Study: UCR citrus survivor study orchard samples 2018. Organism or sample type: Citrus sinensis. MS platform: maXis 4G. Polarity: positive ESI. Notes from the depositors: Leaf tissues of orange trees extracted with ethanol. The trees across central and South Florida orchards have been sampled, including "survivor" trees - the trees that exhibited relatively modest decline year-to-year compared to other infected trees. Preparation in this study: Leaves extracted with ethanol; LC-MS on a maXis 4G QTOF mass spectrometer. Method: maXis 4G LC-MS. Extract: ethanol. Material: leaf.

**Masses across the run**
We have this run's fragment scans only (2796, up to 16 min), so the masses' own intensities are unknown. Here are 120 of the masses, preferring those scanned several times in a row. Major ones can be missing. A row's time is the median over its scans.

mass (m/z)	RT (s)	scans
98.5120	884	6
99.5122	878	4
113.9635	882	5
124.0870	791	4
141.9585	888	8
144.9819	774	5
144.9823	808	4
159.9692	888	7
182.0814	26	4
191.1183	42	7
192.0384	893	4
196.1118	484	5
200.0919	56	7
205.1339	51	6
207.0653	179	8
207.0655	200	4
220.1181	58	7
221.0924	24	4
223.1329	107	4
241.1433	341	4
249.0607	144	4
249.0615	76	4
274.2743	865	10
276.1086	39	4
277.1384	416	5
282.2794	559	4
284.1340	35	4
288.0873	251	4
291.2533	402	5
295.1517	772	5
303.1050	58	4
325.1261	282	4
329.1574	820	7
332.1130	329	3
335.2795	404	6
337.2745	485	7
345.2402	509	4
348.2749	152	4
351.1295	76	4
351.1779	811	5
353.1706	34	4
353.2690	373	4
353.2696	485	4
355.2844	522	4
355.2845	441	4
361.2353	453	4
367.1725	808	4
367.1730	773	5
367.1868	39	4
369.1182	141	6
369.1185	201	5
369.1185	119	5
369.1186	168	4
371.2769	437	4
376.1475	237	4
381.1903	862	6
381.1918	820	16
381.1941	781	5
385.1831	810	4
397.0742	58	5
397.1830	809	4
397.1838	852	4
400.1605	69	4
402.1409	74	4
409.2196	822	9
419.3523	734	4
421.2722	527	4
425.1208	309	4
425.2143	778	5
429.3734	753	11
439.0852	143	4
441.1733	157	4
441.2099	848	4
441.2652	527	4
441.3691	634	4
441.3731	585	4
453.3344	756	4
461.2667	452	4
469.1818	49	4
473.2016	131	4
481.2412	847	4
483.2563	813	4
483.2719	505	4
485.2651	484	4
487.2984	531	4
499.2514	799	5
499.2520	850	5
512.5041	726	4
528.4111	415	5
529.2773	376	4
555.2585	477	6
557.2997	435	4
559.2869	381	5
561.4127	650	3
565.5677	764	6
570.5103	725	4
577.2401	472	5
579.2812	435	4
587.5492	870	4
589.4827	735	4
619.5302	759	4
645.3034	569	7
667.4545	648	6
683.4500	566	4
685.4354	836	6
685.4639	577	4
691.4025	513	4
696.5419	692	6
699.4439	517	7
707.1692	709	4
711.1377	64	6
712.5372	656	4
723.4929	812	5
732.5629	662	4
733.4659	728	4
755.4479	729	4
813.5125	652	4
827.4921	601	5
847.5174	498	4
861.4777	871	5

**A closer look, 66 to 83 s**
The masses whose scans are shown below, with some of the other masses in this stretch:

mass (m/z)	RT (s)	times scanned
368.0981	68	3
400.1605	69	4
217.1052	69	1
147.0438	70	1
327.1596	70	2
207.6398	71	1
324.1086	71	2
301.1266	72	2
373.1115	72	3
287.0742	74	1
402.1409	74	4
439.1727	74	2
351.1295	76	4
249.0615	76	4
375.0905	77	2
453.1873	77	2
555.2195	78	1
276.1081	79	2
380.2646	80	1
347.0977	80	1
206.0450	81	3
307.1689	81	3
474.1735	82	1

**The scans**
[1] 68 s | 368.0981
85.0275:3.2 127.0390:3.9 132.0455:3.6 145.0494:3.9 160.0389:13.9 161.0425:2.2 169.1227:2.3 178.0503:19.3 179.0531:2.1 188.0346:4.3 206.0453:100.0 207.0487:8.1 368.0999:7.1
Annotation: C16H18NO9+; most likely C16H17NO9 as [M+H]+. No structure assigned.
Annotated peaks:
  m/z 368.0999 C16H18NO9+ precursor
  m/z 206.0453 C10H8NO4+
  m/z 188.0346 C10H6NO3+
  m/z 178.0503 C9H8NO3+
  m/z 160.0389 C9H6NO2+
Chance of each structure for C16H17NO9 [M+H]+:
  Xanthurenate-8-O-glucoside, O=C(O)c1cc(O)c2cccc(OC3OC(CO)C(O)C(O)C3O)c2n1, p=0.16
  none of these, p=0.84

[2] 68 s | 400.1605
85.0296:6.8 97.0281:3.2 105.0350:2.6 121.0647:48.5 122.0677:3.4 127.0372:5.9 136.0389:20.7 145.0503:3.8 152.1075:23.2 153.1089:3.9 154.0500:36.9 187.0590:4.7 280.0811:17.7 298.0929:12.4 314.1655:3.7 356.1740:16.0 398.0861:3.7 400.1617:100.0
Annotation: C18H26NO9+; most likely C18H25NO9 as [M+H]+. No structure assigned. Class: Organooxygen compounds.
Annotated peaks:
  m/z 400.1617 C18H26NO9+ precursor
  m/z 298.0929 C13H16NO7+
  m/z 280.0811 C13H14NO6+
  m/z 154.0500 C7H8NO3+
  m/z 152.1075 C9H14NO+
  m/z 145.0503 C6H9O4+
  m/z 136.0389 C7H6NO2+
  m/z 121.0647 C8H9O+
  m/z 97.0281 C5H5O2+
Chance of each structure for C18H25NO9 [M+H]+:
  CNCCc1ccc(OC2OC(COC(=O)CC(=O)O)C(O)C(O)C2O)cc1 (in silico), p=0.22
  none of these, p=0.78

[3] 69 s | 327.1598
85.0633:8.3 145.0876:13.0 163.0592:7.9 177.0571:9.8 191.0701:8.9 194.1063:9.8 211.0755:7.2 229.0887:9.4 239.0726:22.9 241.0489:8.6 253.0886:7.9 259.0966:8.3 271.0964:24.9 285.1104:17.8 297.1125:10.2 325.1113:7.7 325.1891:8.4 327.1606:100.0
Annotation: C20H23O4+; most likely C20H22O4 as [M+H]+. No structure assigned.

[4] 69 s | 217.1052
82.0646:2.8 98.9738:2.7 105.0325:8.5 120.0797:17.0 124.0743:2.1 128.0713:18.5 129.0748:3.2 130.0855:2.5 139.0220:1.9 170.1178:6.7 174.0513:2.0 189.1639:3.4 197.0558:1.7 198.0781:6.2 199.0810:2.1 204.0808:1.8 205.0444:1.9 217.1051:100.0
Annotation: Fragments with one fitting formula: 82.0646 C5H8N+.

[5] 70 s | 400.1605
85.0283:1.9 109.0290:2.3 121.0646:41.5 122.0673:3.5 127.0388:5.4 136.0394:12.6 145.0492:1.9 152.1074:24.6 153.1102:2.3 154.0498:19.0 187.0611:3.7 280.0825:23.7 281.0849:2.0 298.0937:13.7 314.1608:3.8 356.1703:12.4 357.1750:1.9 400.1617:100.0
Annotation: C18H26NO9+; most likely C18H25NO9 as [M+H]+. No structure assigned. Class: Organooxygen compounds.
Annotated peaks:
  m/z 400.1617 C18H26NO9+ precursor
  m/z 356.1703 C17H26NO7+ loss of CO2
  m/z 314.1608 C15H24NO6+ loss of C3H2O3
  m/z 280.0825 C13H14NO6+
  m/z 154.0498 C7H8NO3+
  m/z 152.1074 C9H14NO+
  m/z 145.0492 C6H9O4+
  m/z 136.0394 C7H6NO2+
  m/z 127.0388 C6H7O3+
  m/z 121.0646 C8H9O+
  m/z 109.0290 C6H5O2+
  m/z 85.0283 C4H5O2+
Chance of each structure for C18H25NO9 [M+H]+:
  CNCCc1ccc(OC2OC(COC(=O)CC(=O)O)C(O)C(O)C2O)cc1 (in silico), p=0.22
  none of these, p=0.78

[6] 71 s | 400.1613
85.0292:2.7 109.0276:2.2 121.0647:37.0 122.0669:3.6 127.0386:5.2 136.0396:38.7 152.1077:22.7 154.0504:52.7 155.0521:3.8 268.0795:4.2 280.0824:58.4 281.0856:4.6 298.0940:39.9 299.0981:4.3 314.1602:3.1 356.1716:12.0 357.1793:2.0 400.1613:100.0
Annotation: C18H26NO9+; most likely C18H25NO9 as [M+H]+. No structure assigned. Class: Organooxygen compounds.
Annotated peaks:
  m/z 400.1613 C18H26NO9+ precursor
  m/z 356.1716 C17H26NO7+ loss of CO2
  m/z 314.1602 C15H24NO6+ loss of C3H2O3
  m/z 280.0824 C13H14NO6+
  m/z 154.0504 C7H8NO3+
  m/z 152.1077 C9H14NO+
  m/z 136.0396 C7H6NO2+
  m/z 127.0386 C6H7O3+
  m/z 121.0647 C8H9O+
  m/z 85.0292 C4H5O2+
Chance of each structure for C18H25NO9 [M+H]+:
  CNCCc1ccc(OC2OC(COC(=O)CC(=O)O)C(O)C(O)C2O)cc1 (in silico), p=0.22
  none of these, p=0.78

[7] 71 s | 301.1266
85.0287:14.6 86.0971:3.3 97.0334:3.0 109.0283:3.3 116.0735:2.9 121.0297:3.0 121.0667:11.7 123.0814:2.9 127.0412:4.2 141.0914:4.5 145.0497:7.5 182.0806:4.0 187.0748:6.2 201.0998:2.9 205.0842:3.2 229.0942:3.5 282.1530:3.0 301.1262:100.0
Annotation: Fragments with one fitting formula: 141.0914 C8H13O2+, 86.0971 C5H12N+, 85.0287 C4H5O2+.

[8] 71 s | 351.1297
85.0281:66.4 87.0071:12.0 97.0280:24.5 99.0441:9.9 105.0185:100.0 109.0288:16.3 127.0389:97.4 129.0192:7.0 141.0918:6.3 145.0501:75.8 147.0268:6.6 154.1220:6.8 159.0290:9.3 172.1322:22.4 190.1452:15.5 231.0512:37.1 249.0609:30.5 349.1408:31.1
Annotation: C14H23O10+; most likely C14H22O10 as [M+H]+. No structure assigned.
Annotated peaks:
  m/z 249.0609 C9H13O8+
  m/z 159.0290 C6H7O5+
  m/z 145.0501 C6H9O4+
  m/z 141.0918 C8H13O2+
  m/z 127.0389 C6H7O3+
  m/z 109.0288 C6H5O2+
  m/z 105.0185 C3H5O4+
  m/z 99.0441 C5H7O2+
  m/z 97.0280 C5H5O2+
  m/z 87.0071 C3H3O3+
  m/z 85.0281 C4H5O2+

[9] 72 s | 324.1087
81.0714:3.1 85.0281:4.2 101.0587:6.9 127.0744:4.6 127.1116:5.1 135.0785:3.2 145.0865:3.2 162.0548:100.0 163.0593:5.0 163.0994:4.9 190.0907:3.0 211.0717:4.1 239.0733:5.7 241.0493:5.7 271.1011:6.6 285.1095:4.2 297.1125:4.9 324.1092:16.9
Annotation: C15H18NO7+; most likely C15H17NO7 as [M+H]+. No structure assigned. A better scan would help confirm this.
Annotated peaks:
  m/z 324.1092 C15H18NO7+ precursor
  m/z 241.0493 C14H9O4+
  m/z 162.0548 C9H8NO2+
  m/z 127.0744 C7H11O2+
  m/z 101.0587 C5H9O2+
  m/z 85.0281 C4H5O2+

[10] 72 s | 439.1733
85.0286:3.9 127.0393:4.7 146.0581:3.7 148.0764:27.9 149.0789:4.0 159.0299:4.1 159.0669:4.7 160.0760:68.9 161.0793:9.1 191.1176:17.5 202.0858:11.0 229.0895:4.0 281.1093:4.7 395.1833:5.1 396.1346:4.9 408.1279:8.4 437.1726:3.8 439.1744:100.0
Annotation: Fragments with one fitting formula: 127.0393 C6H7O3+, 85.0286 C4H5O2+.

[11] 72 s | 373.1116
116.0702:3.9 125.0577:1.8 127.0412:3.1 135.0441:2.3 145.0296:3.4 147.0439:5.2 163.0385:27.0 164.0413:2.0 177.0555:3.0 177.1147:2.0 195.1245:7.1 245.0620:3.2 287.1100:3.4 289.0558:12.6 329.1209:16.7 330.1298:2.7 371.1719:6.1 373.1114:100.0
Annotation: Elutes with scan 8, and together they fit one molecule, C14H22O10, as [M+H]+ there and [M+Na]+ here. That would make the ion C14H22NaO10+.
Annotated peaks:
  m/z 373.1114 C14H22NaO10+ precursor
  m/z 329.1209 C13H22NaO8+ loss of CO2
  m/z 289.0558 C11H13O9+
  m/z 287.1100 C11H20NaO7+ loss of C3H2O3
  m/z 245.0620 C8H14NaO7+
  m/z 177.0555 C10H9O3+
  m/z 163.0385 C9H7O3+
  m/z 147.0439 C9H7O2+
  m/z 135.0441 C8H7O2+
  m/z 125.0577 C5H10NaO2+

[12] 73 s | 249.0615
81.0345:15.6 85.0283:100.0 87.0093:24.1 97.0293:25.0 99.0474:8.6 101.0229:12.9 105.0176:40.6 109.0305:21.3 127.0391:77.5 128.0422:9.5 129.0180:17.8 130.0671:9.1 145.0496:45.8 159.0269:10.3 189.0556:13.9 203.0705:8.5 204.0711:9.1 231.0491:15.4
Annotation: Best ion formula, uncertain: C9H13O8+.
Annotated peaks:
  m/z 231.0491 C9H11O7+ loss of H2O
  m/z 145.0496 C6H9O4+
  m/z 129.0180 C5H5O4+
  m/z 127.0391 C6H7O3+
  m/z 105.0176 C3H5O4+
  m/z 101.0229 C4H5O3+
  m/z 97.0293 C5H5O2+
  m/z 85.0283 C4H5O2+

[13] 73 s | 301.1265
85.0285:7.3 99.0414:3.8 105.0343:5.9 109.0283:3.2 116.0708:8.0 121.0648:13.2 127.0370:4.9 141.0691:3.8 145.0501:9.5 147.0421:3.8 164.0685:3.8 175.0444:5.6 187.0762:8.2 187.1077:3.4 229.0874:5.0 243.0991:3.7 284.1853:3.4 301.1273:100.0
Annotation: Fragments with one fitting formula: 141.0691 C11H9+, 121.0648 C8H9O+, 116.0708 C5H10NO2+, 85.0285 C4H5O2+.

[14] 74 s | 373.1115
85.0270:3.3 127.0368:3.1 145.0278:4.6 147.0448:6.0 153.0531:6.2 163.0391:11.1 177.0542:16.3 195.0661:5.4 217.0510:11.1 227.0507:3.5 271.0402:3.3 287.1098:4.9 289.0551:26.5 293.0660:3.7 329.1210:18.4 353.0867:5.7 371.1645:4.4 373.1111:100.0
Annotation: Appears at about the same time as scan 8, and together they fit one molecule, C14H22O10, as [M+H]+ there and [M+Na]+ here. The ion is then C14H22NaO10+.
Annotated peaks:
  m/z 373.1111 C14H22NaO10+ precursor
  m/z 329.1210 C13H22NaO8+ loss of CO2
  m/z 289.0551 C11H13O9+
  m/z 287.1098 C11H20NaO7+ loss of C3H2O3
  m/z 195.0661 C10H11O4+
  m/z 177.0542 C10H9O3+
  m/z 163.0391 C9H7O3+
  m/z 153.0531 C6H10NaO3+
  m/z 147.0448 C9H7O2+
  m/z 145.0278 C9H5O2+
  m/z 127.0368 C4H8NaO3+

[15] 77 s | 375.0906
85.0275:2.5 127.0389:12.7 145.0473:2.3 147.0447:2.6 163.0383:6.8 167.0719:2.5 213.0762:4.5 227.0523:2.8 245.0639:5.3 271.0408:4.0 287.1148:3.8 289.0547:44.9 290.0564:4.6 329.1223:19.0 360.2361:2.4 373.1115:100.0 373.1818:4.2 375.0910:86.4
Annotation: C13H20NaO11+; most likely C13H20O11 as [M+Na]+. No structure assigned.

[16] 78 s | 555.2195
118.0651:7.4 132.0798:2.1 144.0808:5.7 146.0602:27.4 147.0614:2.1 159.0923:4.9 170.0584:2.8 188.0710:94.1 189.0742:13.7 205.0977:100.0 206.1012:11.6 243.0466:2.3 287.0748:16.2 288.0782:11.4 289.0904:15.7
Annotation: Fragments with one fitting formula: 144.0808 C10H10N+, 118.0651 C8H8N+.

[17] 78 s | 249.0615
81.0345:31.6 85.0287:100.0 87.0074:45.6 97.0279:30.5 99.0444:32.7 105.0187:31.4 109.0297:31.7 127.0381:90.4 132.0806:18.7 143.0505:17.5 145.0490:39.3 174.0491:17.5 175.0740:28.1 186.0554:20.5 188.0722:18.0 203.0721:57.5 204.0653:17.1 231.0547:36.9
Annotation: Best ion formula, uncertain: C9H13O8+. A better scan would help confirm this.
Annotated peaks:
  m/z 145.0490 C6H9O4+
  m/z 127.0381 C6H7O3+
  m/z 105.0187 C3H5O4+
  m/z 99.0444 C5H7O2+
  m/z 97.0279 C5H5O2+
  m/z 87.0074 C3H3O3+
  m/z 85.0287 C4H5O2+
  m/z 81.0345 C5H5O+

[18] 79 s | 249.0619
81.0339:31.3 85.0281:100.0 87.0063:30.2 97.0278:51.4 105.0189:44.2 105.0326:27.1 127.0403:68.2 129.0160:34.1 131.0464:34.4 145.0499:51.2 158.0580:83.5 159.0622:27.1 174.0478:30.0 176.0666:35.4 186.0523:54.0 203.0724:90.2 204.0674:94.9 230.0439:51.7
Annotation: Fragments with one fitting formula: 105.0189 C3H5O4+, 85.0281 C4H5O2+, 81.0339 C5H5O+.

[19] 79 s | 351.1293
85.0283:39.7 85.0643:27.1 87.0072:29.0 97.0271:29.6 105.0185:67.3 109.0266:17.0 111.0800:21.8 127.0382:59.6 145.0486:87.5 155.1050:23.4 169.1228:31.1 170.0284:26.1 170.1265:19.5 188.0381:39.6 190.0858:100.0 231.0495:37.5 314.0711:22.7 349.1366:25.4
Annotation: Best ion formula, uncertain: C14H23O10+.
Annotated peaks:
  m/z 231.0495 C9H11O7+
  m/z 169.1228 C10H17O2+
  m/z 145.0486 C6H9O4+
  m/z 127.0382 C6H7O3+
  m/z 111.0800 C7H11O+
  m/z 105.0185 C3H5O4+
  m/z 87.0072 C3H3O3+
  m/z 85.0643 C5H9O+
  m/z 85.0283 C4H5O2+

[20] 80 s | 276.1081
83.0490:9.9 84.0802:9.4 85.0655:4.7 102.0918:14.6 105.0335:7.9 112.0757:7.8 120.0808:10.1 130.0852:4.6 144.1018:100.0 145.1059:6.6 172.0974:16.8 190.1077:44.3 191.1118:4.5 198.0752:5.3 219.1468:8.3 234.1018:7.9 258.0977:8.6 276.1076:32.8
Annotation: Composition C11H18NO7+; not identified further. Class: Carboxylic acids and derivatives.
Annotated peaks:
  m/z 276.1076 C11H18NO7+ precursor
  m/z 258.0977 C11H16NO6+ loss of H2O
  m/z 198.0752 C9H12NO4+ loss of C2H6O3
  m/z 190.1077 C8H16NO4+ loss of C3H2O3
  m/z 172.0974 C8H14NO3+
  m/z 144.1018 C7H14NO2+
  m/z 120.0808 C8H10N+
  m/z 112.0757 C6H10NO+
  m/z 105.0335 C7H5O+
  m/z 102.0918 C5H12NO+
  m/z 85.0655 C5H9O+
  m/z 84.0802 C5H10N+
  m/z 83.0490 C5H7O+

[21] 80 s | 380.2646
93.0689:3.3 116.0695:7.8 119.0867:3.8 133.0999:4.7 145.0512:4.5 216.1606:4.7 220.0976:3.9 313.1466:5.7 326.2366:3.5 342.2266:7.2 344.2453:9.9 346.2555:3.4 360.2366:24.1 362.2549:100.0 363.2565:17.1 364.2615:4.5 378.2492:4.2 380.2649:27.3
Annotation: Ranked ion formulas (unconfirmed): C18H38NO7+, score 0.92. The first would be C18H37NO7 as [M+H]+. Losses from the precursor: H2O to 362.2549.

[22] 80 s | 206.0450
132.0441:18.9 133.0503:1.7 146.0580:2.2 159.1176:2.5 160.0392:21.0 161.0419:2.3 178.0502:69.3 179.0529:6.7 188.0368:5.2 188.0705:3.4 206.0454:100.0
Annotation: [M+H]+ of C10H7NO4, probably xanthurenic acid, O=C(O)c1cc(O)c2cccc(O)c2n1. Class: Quinolines and derivatives. A better scan would help confirm this.
Annotated peaks:
  m/z 206.0454 C10H8NO4+ precursor
  m/z 178.0502 C9H8NO3+ loss of CO
  m/z 160.0392 C9H6NO2+ loss of CH2O2
  m/z 132.0441 C8H6NO+ loss of C2H2O3
Chance of each structure for C10H7NO4 [M+H]+:
  xanthurenic acid, O=C(O)c1cc(O)c2cccc(O)c2n1, p=0.70
  none of these, p=0.30

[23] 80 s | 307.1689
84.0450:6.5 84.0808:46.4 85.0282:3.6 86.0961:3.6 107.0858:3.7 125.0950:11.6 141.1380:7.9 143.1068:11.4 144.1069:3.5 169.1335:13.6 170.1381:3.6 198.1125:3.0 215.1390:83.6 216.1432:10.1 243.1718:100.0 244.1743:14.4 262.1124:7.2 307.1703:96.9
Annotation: Fragments with one fitting formula: 143.1068 C8H15O2+, 141.1380 C8H17N2+, 84.0808 C5H10N+, 84.0450 C4H6NO+.

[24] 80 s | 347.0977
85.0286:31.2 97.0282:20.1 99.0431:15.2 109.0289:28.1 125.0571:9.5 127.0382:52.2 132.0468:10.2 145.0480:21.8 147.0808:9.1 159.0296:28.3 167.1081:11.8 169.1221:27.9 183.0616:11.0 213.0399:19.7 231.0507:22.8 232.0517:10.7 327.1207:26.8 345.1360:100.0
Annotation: Best ion formula, uncertain: C14H19O10+.
Annotated peaks:
  m/z 231.0507 C9H11O7+
  m/z 213.0399 C9H9O6+
  m/z 169.1221 C10H17O2+
  m/z 159.0296 C6H7O5+
  m/z 147.0808 C10H11O+
  m/z 127.0382 C6H7O3+
  m/z 109.0289 C6H5O2+
  m/z 99.0431 C5H7O2+
  m/z 97.0282 C5H5O2+
  m/z 85.0286 C4H5O2+

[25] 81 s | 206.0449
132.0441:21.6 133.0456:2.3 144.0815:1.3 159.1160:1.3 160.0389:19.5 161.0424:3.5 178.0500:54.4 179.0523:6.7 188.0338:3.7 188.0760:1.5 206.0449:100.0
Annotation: xanthurenic acid, C10H7NO4, [M+H]+, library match (level 2). SMILES O=C(O)c1cc(O)c2cccc(O)c2n1.
Annotated peaks:
  m/z 206.0449 C10H8NO4+ precursor
  m/z 178.0500 C9H8NO3+ loss of CO
  m/z 160.0389 C9H6NO2+ loss of CH2O2
  m/z 132.0441 C8H6NO+ loss of C2H2O3

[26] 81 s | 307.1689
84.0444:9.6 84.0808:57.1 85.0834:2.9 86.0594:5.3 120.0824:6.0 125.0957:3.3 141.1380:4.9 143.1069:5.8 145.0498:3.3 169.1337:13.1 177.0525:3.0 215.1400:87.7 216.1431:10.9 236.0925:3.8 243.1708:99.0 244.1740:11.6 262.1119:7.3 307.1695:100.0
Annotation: Ranked ion formulas (unconfirmed): C13H27N2O4S+, score 0.50. The first would be C13H26N2O4S as [M+H]+. Under C13H27N2O4S+: peaks explained: 262.1119 C11H20NO4S+, 243.1708 C12H23N2O3+, 215.1400 C10H19N2O3+, 169.1337 C9H17N2O+, 143.1069 C8H15O2+, 141.1380 C8H17N2+, 86.0594 C4H8NO+, 84.0808 C5H10N+, 84.0444 C4H6NO+.

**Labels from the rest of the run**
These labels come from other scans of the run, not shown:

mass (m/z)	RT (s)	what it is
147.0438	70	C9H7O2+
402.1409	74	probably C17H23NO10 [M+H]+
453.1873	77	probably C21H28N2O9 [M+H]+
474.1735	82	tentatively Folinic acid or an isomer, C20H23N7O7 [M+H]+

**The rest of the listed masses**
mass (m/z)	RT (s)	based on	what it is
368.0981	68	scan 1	probably C16H17NO9 [M+H]+
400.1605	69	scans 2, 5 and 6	probably C18H25NO9 [M+H]+
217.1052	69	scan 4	not assigned
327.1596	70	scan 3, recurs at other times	probably C20H22O4 [M+H]+ (perhaps background, or a peak's tail)
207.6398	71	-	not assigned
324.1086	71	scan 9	probably C15H17NO7 [M+H]+
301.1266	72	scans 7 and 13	not assigned
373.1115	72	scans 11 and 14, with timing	probably [M+Na]+ of the molecule that gives 351.1295 (C14H22O10)
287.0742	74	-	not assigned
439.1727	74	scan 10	not assigned
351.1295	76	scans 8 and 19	probably C14H22O10 [M+H]+
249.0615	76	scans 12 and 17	tentatively C9H13O8+
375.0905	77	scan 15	probably C13H20O11 [M+Na]+
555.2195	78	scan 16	not assigned
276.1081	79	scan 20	C11H18NO7+
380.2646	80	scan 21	not assigned
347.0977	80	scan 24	tentatively C14H19O10+
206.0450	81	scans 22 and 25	likely xanthurenic acid, C10H7NO4 [M+H]+
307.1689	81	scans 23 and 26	not assigned

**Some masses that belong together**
- At 76 s, 2 masses probably come from one molecule, C14H22O10: 351.1295 [M+H]+ and 373.1115 [M+Na]+.